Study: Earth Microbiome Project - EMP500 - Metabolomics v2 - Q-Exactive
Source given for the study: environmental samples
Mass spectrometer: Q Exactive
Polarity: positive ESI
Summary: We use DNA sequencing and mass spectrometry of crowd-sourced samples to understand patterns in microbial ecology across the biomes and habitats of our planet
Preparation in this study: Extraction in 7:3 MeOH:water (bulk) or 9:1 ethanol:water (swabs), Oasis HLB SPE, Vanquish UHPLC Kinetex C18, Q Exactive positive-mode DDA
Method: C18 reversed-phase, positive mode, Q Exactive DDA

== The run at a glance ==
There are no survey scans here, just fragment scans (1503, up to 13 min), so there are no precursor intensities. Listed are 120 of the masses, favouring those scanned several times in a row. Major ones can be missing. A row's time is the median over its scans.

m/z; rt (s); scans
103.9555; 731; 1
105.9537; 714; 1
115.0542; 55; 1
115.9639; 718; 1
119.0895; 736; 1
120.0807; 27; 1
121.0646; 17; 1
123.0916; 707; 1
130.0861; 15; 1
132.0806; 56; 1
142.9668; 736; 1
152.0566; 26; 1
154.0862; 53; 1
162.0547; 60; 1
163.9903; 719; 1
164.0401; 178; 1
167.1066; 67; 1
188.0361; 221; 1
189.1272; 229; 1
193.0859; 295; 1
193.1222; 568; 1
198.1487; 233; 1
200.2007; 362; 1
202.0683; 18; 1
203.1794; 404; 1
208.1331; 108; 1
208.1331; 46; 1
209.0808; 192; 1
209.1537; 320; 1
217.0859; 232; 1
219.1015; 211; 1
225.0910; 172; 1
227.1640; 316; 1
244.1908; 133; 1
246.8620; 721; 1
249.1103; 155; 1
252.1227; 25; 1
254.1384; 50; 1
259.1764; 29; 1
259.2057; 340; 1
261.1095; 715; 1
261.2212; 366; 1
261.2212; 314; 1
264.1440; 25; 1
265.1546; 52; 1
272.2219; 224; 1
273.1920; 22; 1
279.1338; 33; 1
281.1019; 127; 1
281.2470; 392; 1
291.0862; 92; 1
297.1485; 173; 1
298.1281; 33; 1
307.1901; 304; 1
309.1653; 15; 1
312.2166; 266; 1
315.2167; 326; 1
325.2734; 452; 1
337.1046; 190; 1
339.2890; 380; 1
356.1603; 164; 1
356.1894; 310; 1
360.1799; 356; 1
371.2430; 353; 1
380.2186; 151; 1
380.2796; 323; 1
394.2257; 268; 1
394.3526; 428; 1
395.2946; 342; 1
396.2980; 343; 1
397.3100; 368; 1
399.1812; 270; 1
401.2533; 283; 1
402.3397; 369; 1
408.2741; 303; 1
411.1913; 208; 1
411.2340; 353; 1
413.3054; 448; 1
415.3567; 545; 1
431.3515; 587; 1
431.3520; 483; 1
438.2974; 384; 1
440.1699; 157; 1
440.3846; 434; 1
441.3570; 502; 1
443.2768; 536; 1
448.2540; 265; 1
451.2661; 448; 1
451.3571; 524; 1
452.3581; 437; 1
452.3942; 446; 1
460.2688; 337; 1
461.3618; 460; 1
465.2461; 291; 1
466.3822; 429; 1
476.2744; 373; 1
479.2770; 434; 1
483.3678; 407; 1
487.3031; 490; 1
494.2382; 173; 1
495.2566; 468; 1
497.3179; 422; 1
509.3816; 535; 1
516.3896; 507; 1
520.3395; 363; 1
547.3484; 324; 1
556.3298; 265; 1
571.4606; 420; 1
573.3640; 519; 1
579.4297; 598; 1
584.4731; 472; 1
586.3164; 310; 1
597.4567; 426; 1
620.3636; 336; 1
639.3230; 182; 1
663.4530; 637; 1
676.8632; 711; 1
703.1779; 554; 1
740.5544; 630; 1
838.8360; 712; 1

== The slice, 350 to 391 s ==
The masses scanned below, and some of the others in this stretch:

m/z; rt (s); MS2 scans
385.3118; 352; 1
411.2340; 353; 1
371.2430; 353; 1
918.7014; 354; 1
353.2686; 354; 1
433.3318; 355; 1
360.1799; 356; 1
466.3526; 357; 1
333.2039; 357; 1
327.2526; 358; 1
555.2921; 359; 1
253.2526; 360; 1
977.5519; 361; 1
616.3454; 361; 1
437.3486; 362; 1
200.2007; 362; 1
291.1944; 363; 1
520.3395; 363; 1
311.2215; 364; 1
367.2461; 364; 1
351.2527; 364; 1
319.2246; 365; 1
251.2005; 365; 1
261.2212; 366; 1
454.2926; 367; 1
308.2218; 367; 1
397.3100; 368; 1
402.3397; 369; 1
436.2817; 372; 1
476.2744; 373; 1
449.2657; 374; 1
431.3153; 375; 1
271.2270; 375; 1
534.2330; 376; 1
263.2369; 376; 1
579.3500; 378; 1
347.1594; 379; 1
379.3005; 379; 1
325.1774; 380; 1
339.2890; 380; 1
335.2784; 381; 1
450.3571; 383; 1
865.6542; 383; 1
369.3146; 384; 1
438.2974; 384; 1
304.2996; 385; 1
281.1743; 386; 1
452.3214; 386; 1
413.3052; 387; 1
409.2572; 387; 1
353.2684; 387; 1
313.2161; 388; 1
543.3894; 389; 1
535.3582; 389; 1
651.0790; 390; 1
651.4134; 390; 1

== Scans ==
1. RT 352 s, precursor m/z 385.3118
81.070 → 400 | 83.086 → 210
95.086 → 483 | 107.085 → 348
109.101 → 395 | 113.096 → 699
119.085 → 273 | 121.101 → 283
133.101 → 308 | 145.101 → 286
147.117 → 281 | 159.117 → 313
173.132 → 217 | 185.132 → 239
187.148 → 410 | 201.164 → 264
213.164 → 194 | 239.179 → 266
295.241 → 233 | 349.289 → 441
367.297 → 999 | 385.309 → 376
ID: Ion formula C26H41O2+; adduct and structure open.
Candidates for C26H44O4 [M+H-2H2O]+, with the chance of each:
CCC(=O)CCC(C)C1CCC2C3C(O)CC4CC(O)CCC4(C)C3CC(O)C12C 0.42
CCC(=O)CCC(C)C1CCC2C3CC(O)C4CC(O)CCC4(C)C3CC(O)C12C 0.05
CC(=O)CCC(C)C1CCC2C3C(O)CC4(C)CC(O)CCC4(C)C3CC(O)C12C 0.04
CCC(=O)CCC(C)C1CCC2C3CC(O)C4(O)CC(O)CCC4(C)C3CCC12C (in silico) 0.03
not listed 0.46
Peak assignments:
385.309 precursor
349.289 C26H37+ loss of 2 H2O
295.241 C22H31+ loss of C4H10O2
239.179 C18H23+
213.164 C16H21+
201.164 C15H21+
187.148 C14H19+
185.132 C14H17+
173.132 C13H17+
159.117 C12H15+
147.117 C11H15+
145.101 C11H13+
133.101 C10H13+
121.101 C9H13+
119.085 C9H11+
113.096 C7H13O+
109.101 C8H13+
107.085 C8H11+
95.086 C7H11+
83.086 C6H11+
81.070 C6H9+

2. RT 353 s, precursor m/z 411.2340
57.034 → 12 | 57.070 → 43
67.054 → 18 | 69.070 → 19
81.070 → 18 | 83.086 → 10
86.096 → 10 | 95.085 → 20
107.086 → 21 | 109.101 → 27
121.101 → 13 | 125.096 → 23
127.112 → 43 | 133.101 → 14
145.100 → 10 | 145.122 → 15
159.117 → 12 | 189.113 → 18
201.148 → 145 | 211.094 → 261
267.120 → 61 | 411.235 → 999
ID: Tentative composition C20H36NaO7+.
Peak assignments:
411.235 precursor
267.120 C12H20NaO5+
211.094 C9H16NaO4+
201.148 C11H21O3+
189.113 C9H17O4+
159.117 C12H15+
145.122 C8H17O2+
133.101 C10H13+
127.112 C8H15O+
125.096 C8H13O+
121.101 C9H13+
109.101 C8H13+
107.086 C8H11+
95.085 C7H11+
81.070 C6H9+
69.070 C5H9+
67.054 C5H7+
57.070 C4H9+
57.034 C3H5O+

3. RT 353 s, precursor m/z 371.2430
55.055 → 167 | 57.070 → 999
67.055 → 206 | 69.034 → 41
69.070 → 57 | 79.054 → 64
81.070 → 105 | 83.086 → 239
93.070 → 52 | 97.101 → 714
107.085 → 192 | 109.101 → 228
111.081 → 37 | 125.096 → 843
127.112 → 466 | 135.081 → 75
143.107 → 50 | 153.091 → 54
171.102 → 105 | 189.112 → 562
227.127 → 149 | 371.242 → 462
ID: Tentative composition C20H35O6+.
Peak assignments:
371.242 precursor
227.127 C12H19O4+
189.112 C9H17O4+
171.102 C9H15O3+
153.091 C9H13O2+
143.107 C8H15O2+
135.081 C9H11O+
127.112 C8H15O+
125.096 C8H13O+
109.101 C8H13+
107.085 C8H11+
97.101 C7H13+
93.070 C7H9+
83.086 C6H11+
81.070 C6H9+
79.054 C6H7+
69.070 C5H9+
69.034 C4H5O+
67.055 C5H7+
57.070 C4H9+
55.055 C4H7+

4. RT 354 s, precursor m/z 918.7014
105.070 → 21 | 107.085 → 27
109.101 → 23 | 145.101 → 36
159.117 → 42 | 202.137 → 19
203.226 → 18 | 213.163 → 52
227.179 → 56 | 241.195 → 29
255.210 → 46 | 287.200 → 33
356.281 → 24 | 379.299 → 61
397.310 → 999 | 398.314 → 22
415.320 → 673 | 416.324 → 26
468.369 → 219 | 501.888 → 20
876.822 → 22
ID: [2M+NH4]+ of C27H46O5; a weak lead is trihydroxycholestanoic acid, CC(CCCC(C)C1CCC2C3C(O)CC4CC(O)CCC4(C)C3CC(O)C12C)C(=O)O or something close to it. Another ion of the same compound would help confirm this.
Peak assignments:
468.369 C27H50NO5+
415.320 C27H43O3+
397.310 C27H41O2+
379.299 C27H39O+
255.210 C19H27+
227.179 C17H23+
213.163 C16H21+
159.117 C12H15+

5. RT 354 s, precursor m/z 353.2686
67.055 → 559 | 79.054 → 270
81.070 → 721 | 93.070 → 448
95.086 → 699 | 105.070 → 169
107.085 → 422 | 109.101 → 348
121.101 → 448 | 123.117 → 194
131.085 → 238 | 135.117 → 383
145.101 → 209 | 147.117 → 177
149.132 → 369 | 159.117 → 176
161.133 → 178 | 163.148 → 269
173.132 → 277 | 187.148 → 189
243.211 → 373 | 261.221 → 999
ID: Tentatively the lipid MG 18:3 (C21H36O4, [M+H]+).
Peak assignments:
261.221 C18H29O+ loss of C3H8O3
243.211 C18H27+
187.148 C14H19+
173.132 C13H17+
163.148 C12H19+
161.133 C12H17+
159.117 C12H15+
149.132 C11H17+
147.117 C11H15+
145.101 C11H13+
135.117 C10H15+
131.085 C10H11+
123.117 C9H15+
121.101 C9H13+
109.101 C8H13+
107.085 C8H11+
105.070 C8H9+
95.086 C7H11+
93.070 C7H9+
81.070 C6H9+
79.054 C6H7+
67.055 C5H7+

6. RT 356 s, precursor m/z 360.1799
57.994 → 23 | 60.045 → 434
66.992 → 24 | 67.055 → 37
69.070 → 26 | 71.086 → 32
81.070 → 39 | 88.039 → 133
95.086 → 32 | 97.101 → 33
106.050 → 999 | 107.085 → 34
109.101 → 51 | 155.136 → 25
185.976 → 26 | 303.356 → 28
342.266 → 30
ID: Ranked ion formulas (unconfirmed): C20H26NO5+ 0.83. Under C20H26NO5+: fragment formulas: 109.101 C8H13+, 106.050 C3H8NO3+, 88.039 C3H6NO2+, 60.045 C2H6NO+.

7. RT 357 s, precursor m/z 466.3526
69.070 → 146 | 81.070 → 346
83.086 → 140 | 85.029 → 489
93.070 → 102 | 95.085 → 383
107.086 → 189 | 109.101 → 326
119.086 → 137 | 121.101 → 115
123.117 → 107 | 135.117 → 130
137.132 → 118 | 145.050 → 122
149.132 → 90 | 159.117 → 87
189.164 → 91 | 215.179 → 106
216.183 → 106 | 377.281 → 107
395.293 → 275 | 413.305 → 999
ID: Ion formula C27H48NO5+; adduct and structure open. Class: Steroids and steroid derivatives. This scan alone may not settle the call.
Peak assignments:
413.305 C27H41O3+ loss of 2 H2O + NH3
395.293 C27H39O2+
215.179 C16H23+
189.164 C14H21+
159.117 C12H15+
149.132 C11H17+
145.050 C6H9O4+
137.132 C10H17+
135.117 C10H15+
123.117 C9H15+
121.101 C9H13+
119.086 C9H11+
109.101 C8H13+
107.086 C8H11+
95.085 C7H11+
93.070 C7H9+
85.029 C4H5O2+
83.086 C6H11+
81.070 C6H9+
69.070 C5H9+

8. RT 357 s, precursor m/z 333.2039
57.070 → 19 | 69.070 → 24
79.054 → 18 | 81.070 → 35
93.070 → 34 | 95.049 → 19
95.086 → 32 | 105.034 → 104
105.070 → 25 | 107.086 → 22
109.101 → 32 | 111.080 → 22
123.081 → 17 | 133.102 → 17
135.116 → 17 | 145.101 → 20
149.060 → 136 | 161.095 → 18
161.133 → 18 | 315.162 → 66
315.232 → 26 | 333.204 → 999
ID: Tentative composition C18H30NaO4+. This spectrum alone may not be enough to confirm it.
Peak assignments:
333.204 precursor
161.133 C12H17+
149.060 C9H9O2+
145.101 C11H13+
135.116 C10H15+
133.102 C10H13+
123.081 C8H11O+
111.080 C7H11O+
109.101 C8H13+
107.086 C8H11+
105.070 C8H9+
105.034 C7H5O+
95.086 C7H11+
95.049 C6H7O+
93.070 C7H9+
81.070 C6H9+
79.054 C6H7+
69.070 C5H9+
57.070 C4H9+

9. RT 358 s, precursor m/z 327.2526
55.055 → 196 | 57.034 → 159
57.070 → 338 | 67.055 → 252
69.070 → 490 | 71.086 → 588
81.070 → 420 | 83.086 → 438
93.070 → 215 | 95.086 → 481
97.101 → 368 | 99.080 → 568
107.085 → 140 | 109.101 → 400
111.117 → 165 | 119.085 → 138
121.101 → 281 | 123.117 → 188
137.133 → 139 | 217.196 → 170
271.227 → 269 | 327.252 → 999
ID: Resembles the [M+H-H2O]+ spectrum of MG 16:1 (m/z 311.2581); the precursor differs by +O. Ion formula C19H35O4+. Likely change: an extra oxygen (hydroxylated or oxidized form). The scaffold is a hypothesis.
Peak assignments:
327.252 precursor
137.133 C10H17+
123.117 C9H15+
121.101 C9H13+
119.085 C9H11+
111.117 C8H15+
109.101 C8H13+
107.085 C8H11+
99.080 C6H11O+
97.101 C7H13+
95.086 C7H11+
93.070 C7H9+
83.086 C6H11+
81.070 C6H9+
71.086 C5H11+
69.070 C5H9+
67.055 C5H7+
57.070 C4H9+
57.034 C3H5O+
55.055 C4H7+

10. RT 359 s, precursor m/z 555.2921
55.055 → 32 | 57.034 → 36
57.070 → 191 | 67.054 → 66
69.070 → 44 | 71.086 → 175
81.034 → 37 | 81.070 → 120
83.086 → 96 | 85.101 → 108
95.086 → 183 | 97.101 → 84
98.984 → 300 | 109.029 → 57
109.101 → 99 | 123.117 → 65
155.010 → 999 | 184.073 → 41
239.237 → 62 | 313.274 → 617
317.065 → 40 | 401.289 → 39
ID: Likely the lipid LPI 16:0 (C25H49O12P, [M+H-H2O]+).
Peak assignments:
313.274 C19H37O3+
239.237 C16H31O+
155.010 C3H8O5P+
123.117 C9H15+
109.101 C8H13+
109.029 C6H5O2+
98.984 H4O4P+
97.101 C7H13+
95.086 C7H11+
85.101 C6H13+
83.086 C6H11+
81.070 C6H9+
71.086 C5H11+
69.070 C5H9+
67.054 C5H7+
57.070 C4H9+

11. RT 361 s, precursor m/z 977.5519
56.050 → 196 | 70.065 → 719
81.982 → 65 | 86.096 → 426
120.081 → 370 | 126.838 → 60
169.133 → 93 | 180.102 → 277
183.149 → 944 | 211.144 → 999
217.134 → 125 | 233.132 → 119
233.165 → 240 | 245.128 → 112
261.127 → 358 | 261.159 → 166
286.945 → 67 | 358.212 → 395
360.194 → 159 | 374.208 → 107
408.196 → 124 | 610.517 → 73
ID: C51H77N8O9S+; most likely C51H76N8O9S as [M+H]+. No structure assigned. Class: Carboxylic acids and derivatives.
Candidates for C51H76N8O9S [M+H]+, with the chance of each:
Cyclolinopeptide E, CCC(C)C1NC(=O)C(Cc2ccccc2)NC(=O)C(C(C)CC)NC(=O)C2CCCN2C(=O)C(Cc2ccccc2)NC(=O)C(C(C)C)NC(=O)C(C(C)CC)NC(=O)C(CC[S+](C)[O-])NC1=O 0.19
CCC(C)C1N=C(O)C(Cc2ccccc2)N=C(O)C(CC(C)C)N=C(O)C2CCCN2C(=O)C(Cc2ccccc2)N=C(O)C(C(C)C)N=C(O)C(CC(C)C)N=C(O)C(CC[S+](C)[O-])N=C1O 0.19
not listed 0.62
Peak assignments:
360.194 C16H30N3O4S+
261.159 C15H21N2O2+
245.128 C14H17N2O2+
233.165 C14H21N2O+
217.134 C13H17N2O+
183.149 C10H19N2O+
169.133 C9H17N2O+
120.081 C8H10N+
86.096 C5H12N+
70.065 C4H8N+
56.050 C3H6N+

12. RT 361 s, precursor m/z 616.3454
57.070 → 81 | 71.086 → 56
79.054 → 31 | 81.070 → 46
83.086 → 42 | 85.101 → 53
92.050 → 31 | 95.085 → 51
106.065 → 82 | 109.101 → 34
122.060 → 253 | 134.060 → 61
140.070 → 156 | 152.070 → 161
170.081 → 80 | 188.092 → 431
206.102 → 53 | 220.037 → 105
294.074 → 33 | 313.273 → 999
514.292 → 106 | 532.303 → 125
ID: C27H55NO12P+; most likely C27H54NO12P as [M+H]+. No structure assigned.
Candidates for C27H54NO12P [M+H]+, with the chance of each:
CCCCCCCCCCCCCCCC(=O)OCC(O)COP(=O)(O)OCCNCC1(O)OCC(O)C(O)C1O 0.24
CCCCCCCCCCCCCCCC(=O)OC(CO)COP(=O)(O)OCCNCC1(O)OCC(O)C(O)C1O 0.09
not listed 0.67
Peak assignments:
532.303 C26H47NO8P+
514.292 C26H45NO7P+
313.273 C19H37O3+
220.037 C7H11NO5P+
206.102 C8H16NO5+
188.092 C8H14NO4+
170.081 C8H12NO3+
152.070 C8H10NO2+
140.070 C7H10NO2+
134.060 C8H8NO+
122.060 C7H8NO+
106.065 C7H8N+
95.085 C7H11+
85.101 C6H13+
83.086 C6H11+
81.070 C6H9+
71.086 C5H11+
57.070 C4H9+

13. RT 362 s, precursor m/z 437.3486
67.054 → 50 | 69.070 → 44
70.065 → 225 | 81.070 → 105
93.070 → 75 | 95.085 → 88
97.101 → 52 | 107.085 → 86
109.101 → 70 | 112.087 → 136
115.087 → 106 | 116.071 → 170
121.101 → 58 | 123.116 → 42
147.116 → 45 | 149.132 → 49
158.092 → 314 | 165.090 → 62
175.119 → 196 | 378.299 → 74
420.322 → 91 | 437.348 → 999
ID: C24H45N4O3+; most likely C24H44N4O3 as [M+H]+. No structure assigned. Class: Carboxylic acids and derivatives.
Peak assignments:
437.348 precursor
420.322 C24H42N3O3+ loss of NH3
378.299 C23H40NO3+ loss of CH5N3
175.119 C6H15N4O2+
165.090 C10H13O2+
158.092 C6H12N3O2+
149.132 C11H17+
147.116 C11H15+
123.116 C9H15+
121.101 C9H13+
116.071 C5H10NO2+
115.087 C5H11N2O+
112.087 C5H10N3+
109.101 C8H13+
107.085 C8H11+
97.101 C7H13+
95.085 C7H11+
93.070 C7H9+
81.070 C6H9+
70.065 C4H8N+
69.070 C5H9+
67.054 C5H7+

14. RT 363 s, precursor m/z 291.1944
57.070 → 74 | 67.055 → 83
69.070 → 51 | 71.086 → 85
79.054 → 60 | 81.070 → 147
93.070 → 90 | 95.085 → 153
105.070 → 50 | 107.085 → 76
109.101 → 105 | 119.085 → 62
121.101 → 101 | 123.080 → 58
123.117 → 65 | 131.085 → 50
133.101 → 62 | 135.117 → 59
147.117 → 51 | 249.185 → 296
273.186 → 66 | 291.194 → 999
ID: Level 3: related to FA 18:3;O, with -H4 (-4.0313 Da). That gives C18H26O3 ([M+H]+). Most simply four fewer hydrogens (two more double bonds or rings), position undetermined. Treat the relationship as a lead only.
Peak assignments:
291.194 precursor
273.186 C18H25O2+ loss of H2O
147.117 C11H15+
135.117 C10H15+
133.101 C10H13+
131.085 C10H11+
123.117 C9H15+
123.080 C8H11O+
121.101 C9H13+
119.085 C9H11+
109.101 C8H13+
107.085 C8H11+
105.070 C8H9+
95.085 C7H11+
93.070 C7H9+
81.070 C6H9+
79.054 C6H7+
71.086 C5H11+
69.070 C5H9+
67.055 C5H7+
57.070 C4H9+

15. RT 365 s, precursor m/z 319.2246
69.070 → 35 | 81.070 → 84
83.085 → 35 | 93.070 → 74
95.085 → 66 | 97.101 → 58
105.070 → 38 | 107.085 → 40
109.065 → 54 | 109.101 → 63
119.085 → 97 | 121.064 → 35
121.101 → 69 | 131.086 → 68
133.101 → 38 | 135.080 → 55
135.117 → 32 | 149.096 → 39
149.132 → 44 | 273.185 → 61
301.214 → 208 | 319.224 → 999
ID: Ion formula C18H32NaO3+; adduct and structure open. Another ion of the same compound would help confirm this.
Peak assignments:
319.224 precursor
301.214 C18H30NaO2+ loss of H2O
149.132 C11H17+
149.096 C10H13O+
135.117 C10H15+
135.080 C9H11O+
133.101 C10H13+
131.086 C10H11+
121.101 C9H13+
121.064 C8H9O+
119.085 C9H11+
109.101 C8H13+
109.065 C7H9O+
107.085 C8H11+
105.070 C8H9+
97.101 C7H13+
95.085 C7H11+
93.070 C7H9+
83.085 C6H11+
81.070 C6H9+
69.070 C5H9+

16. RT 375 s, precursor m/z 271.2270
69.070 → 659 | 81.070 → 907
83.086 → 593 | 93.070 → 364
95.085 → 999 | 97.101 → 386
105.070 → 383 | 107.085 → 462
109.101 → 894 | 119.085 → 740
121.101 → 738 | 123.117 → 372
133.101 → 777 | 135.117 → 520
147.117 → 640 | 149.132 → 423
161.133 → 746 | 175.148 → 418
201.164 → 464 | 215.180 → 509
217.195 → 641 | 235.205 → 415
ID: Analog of Nephrosteranic acid (CCCCCCCCCCCC1OC(=O)C(C)C1C(=O)O); mass difference -27.9949, -CO. Formula C16H30O3, [M+H]+. The formula is firmer than the structure.
Peak assignments:
235.205 C16H27O+ loss of 2 H2O
217.195 C16H25+ loss of 3 H2O
175.148 C13H19+
149.132 C11H17+
147.117 C11H15+
135.117 C10H15+
133.101 C10H13+
123.117 C9H15+
121.101 C9H13+
119.085 C9H11+
109.101 C8H13+
107.085 C8H11+
105.070 C8H9+
97.101 C7H13+
95.085 C7H11+
93.070 C7H9+
83.086 C6H11+
81.070 C6H9+
69.070 C5H9+

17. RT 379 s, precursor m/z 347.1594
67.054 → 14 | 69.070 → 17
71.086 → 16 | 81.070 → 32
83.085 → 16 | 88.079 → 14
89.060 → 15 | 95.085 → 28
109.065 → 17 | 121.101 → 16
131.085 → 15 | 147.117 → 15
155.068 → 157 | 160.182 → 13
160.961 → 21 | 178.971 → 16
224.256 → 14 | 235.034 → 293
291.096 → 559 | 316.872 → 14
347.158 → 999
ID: C14H29NaO6P+; most likely C14H29O6P as [M+Na]+. No structure assigned.
Candidates for C14H29O6P [M+Na]+, with the chance of each:
CCCCOC(=O)COP(=O)(OCCCC)OCCCC (in silico) 0.17
not listed 0.83
Peak assignments:
347.158 precursor
291.096 C10H21NaO6P+ loss of C4H8
235.034 C6H13NaO6P+
155.068 C6H12NaO3+
95.085 C7H11+
81.070 C6H9+

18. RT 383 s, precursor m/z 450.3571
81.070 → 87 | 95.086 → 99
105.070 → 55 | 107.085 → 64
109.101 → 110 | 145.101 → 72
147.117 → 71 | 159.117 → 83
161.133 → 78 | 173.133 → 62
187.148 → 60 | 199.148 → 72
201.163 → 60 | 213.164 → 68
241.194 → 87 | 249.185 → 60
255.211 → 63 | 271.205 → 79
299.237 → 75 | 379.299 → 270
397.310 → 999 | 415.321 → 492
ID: Ion formula C27H48NO4+; adduct and structure open.
Peak assignments:
415.321 C27H43O3+ loss of H2O + NH3
397.310 C27H41O2+ loss of 2 H2O + NH3
379.299 C27H39O+
249.185 C16H25O2+
241.194 C18H25+
213.164 C16H21+
201.163 C15H21+
199.148 C15H19+
187.148 C14H19+
173.133 C13H17+
161.133 C12H17+
159.117 C12H15+
147.117 C11H15+
145.101 C11H13+
109.101 C8H13+
107.085 C8H11+
105.070 C8H9+
95.086 C7H11+
81.070 C6H9+

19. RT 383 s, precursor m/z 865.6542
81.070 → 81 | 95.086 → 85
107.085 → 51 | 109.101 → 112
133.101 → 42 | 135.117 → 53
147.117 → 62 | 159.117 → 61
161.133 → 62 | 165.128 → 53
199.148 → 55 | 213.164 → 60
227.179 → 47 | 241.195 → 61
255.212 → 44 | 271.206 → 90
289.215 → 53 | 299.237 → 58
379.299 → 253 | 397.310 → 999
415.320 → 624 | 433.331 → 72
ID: Tentative composition C54H89O8+.
Peak assignments:
433.331 C27H45O4+
415.320 C27H43O3+
397.310 C27H41O2+
379.299 C27H39O+
299.237 C21H31O+
289.215 C19H29O2+
271.206 C19H27O+
255.212 C19H27+
241.195 C18H25+
227.179 C17H23+
213.164 C16H21+
199.148 C15H19+
165.128 C11H17O+
161.133 C12H17+
159.117 C12H15+
147.117 C11H15+
135.117 C10H15+
133.101 C10H13+
109.101 C8H13+
107.085 C8H11+
95.086 C7H11+
81.070 C6H9+

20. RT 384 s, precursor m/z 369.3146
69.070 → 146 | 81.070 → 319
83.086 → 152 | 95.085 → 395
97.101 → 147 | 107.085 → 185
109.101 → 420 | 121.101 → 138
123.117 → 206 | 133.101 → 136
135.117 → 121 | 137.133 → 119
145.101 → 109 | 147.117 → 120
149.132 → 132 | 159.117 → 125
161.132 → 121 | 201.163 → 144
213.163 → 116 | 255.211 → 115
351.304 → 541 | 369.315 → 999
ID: Ion formula C26H41O+; adduct and structure open.
Peak assignments:
369.315 precursor
351.304 C26H39+ loss of H2O
255.211 C19H27+
213.163 C16H21+
201.163 C15H21+
161.132 C12H17+
159.117 C12H15+
149.132 C11H17+
147.117 C11H15+
145.101 C11H13+
137.133 C10H17+
135.117 C10H15+
133.101 C10H13+
123.117 C9H15+
121.101 C9H13+
109.101 C8H13+
107.085 C8H11+
97.101 C7H13+
95.085 C7H11+
83.086 C6H11+
81.070 C6H9+
69.070 C5H9+

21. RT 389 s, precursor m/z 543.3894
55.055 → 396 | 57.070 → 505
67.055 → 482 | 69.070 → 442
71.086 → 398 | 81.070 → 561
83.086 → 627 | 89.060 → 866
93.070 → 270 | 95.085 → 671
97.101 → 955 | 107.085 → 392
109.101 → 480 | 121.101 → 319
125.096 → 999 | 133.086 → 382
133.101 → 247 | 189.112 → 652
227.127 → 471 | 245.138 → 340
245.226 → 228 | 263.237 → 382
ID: C30H55O8+; most likely C30H54O8 as [M+H]+. No structure assigned.
Peak assignments:
263.237 C18H31O+
245.226 C18H29+
245.138 C12H21O5+
227.127 C12H19O4+
189.112 C9H17O4+
133.101 C10H13+
125.096 C8H13O+
121.101 C9H13+
109.101 C8H13+
107.085 C8H11+
97.101 C7H13+
95.085 C7H11+
93.070 C7H9+
83.086 C6H11+
81.070 C6H9+
71.086 C5H11+
69.070 C5H9+
67.055 C5H7+
57.070 C4H9+
55.055 C4H7+

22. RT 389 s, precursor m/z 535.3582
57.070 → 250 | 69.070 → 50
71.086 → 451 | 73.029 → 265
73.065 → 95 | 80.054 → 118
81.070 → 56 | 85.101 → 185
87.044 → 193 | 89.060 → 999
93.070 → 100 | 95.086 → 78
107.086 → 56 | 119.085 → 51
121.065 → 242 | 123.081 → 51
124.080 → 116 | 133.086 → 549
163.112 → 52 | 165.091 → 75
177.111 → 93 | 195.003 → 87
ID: Tentative composition C29H52NaO7+.
Peak assignments:
165.091 C10H13O2+
163.112 C11H15O+
123.081 C8H11O+
121.065 C8H9O+
119.085 C9H11+
107.086 C8H11+
95.086 C7H11+
93.070 C7H9+
87.044 C4H7O2+
85.101 C6H13+
81.070 C6H9+
73.065 C4H9O+
73.029 C3H5O2+
71.086 C5H11+
69.070 C5H9+
57.070 C4H9+

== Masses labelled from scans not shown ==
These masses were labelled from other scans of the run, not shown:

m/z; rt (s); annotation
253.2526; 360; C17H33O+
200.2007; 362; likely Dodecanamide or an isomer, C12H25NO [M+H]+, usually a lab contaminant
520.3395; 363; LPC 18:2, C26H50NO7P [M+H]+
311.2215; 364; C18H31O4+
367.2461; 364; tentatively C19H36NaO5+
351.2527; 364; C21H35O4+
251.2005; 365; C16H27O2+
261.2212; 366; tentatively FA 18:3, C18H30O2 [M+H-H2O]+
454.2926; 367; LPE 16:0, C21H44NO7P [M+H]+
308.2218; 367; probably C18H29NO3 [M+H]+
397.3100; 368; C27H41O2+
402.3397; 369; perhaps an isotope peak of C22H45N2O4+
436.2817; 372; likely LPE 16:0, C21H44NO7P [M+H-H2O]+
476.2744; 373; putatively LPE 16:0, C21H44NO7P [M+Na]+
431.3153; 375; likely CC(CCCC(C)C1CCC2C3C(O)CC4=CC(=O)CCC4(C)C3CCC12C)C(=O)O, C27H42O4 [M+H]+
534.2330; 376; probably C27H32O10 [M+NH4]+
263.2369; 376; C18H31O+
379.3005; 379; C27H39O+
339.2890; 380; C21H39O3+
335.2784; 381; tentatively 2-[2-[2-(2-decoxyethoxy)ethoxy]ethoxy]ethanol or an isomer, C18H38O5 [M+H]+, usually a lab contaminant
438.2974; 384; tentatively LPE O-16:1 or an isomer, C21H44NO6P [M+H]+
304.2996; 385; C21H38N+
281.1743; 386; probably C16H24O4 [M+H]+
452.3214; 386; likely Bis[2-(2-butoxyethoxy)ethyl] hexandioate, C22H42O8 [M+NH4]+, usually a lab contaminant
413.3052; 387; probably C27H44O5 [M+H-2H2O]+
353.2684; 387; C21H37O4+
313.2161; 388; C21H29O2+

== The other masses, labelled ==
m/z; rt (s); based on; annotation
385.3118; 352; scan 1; C26H41O2+
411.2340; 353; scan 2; tentatively C20H36NaO7+
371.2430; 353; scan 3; tentatively C20H35O6+
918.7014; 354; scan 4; tentatively trihydroxycholestanoic acid or an isomer, C27H46O5 [2M+NH4]+
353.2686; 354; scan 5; tentatively MG 18:3, C21H36O4 [M+H]+
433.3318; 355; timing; probably [M+H-H2O]+ of the molecule that gives 918.7014 (tentatively trihydroxycholestanoic acid or an isomer)
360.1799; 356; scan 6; not assigned
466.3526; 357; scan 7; probably C27H48NO5+
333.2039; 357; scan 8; tentatively C18H30NaO4+
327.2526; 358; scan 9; C19H35O4+
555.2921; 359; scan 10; likely LPI 16:0, C25H49O12P [M+H-H2O]+
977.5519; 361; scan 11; probably C51H76N8O9S [M+H]+
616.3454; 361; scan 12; probably C27H54NO12P [M+H]+
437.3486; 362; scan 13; probably C24H44N4O3 [M+H]+
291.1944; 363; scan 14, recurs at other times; probably C18H26O3 [M+H]+ (perhaps background, or a peak's tail)
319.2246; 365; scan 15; probably C18H32NaO3+
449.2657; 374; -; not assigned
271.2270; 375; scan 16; probably C16H30O3 [M+H]+
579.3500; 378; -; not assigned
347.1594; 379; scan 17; probably C14H29O6P [M+Na]+
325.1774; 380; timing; probably [M+H]+ of the molecule that gives 347.1594 (C14H29O6P)
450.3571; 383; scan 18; C27H48NO4+
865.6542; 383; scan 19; tentatively C54H89O8+
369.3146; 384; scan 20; C26H41O+
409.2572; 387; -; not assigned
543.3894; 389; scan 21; probably C30H54O8 [M+H]+
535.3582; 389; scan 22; tentatively C29H52NaO7+
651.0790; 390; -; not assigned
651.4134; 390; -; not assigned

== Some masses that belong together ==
- At 354 s, 2 masses probably come from one molecule, tentatively trihydroxycholestanoic acid or an isomer (C27H46O5): 918.7014 [2M+NH4]+ and 433.3318 [M+H-H2O]+.
- At 379 s, 2 masses probably come from one molecule, C14H29O6P: 347.1594 [M+Na]+ and 325.1774 [M+H]+.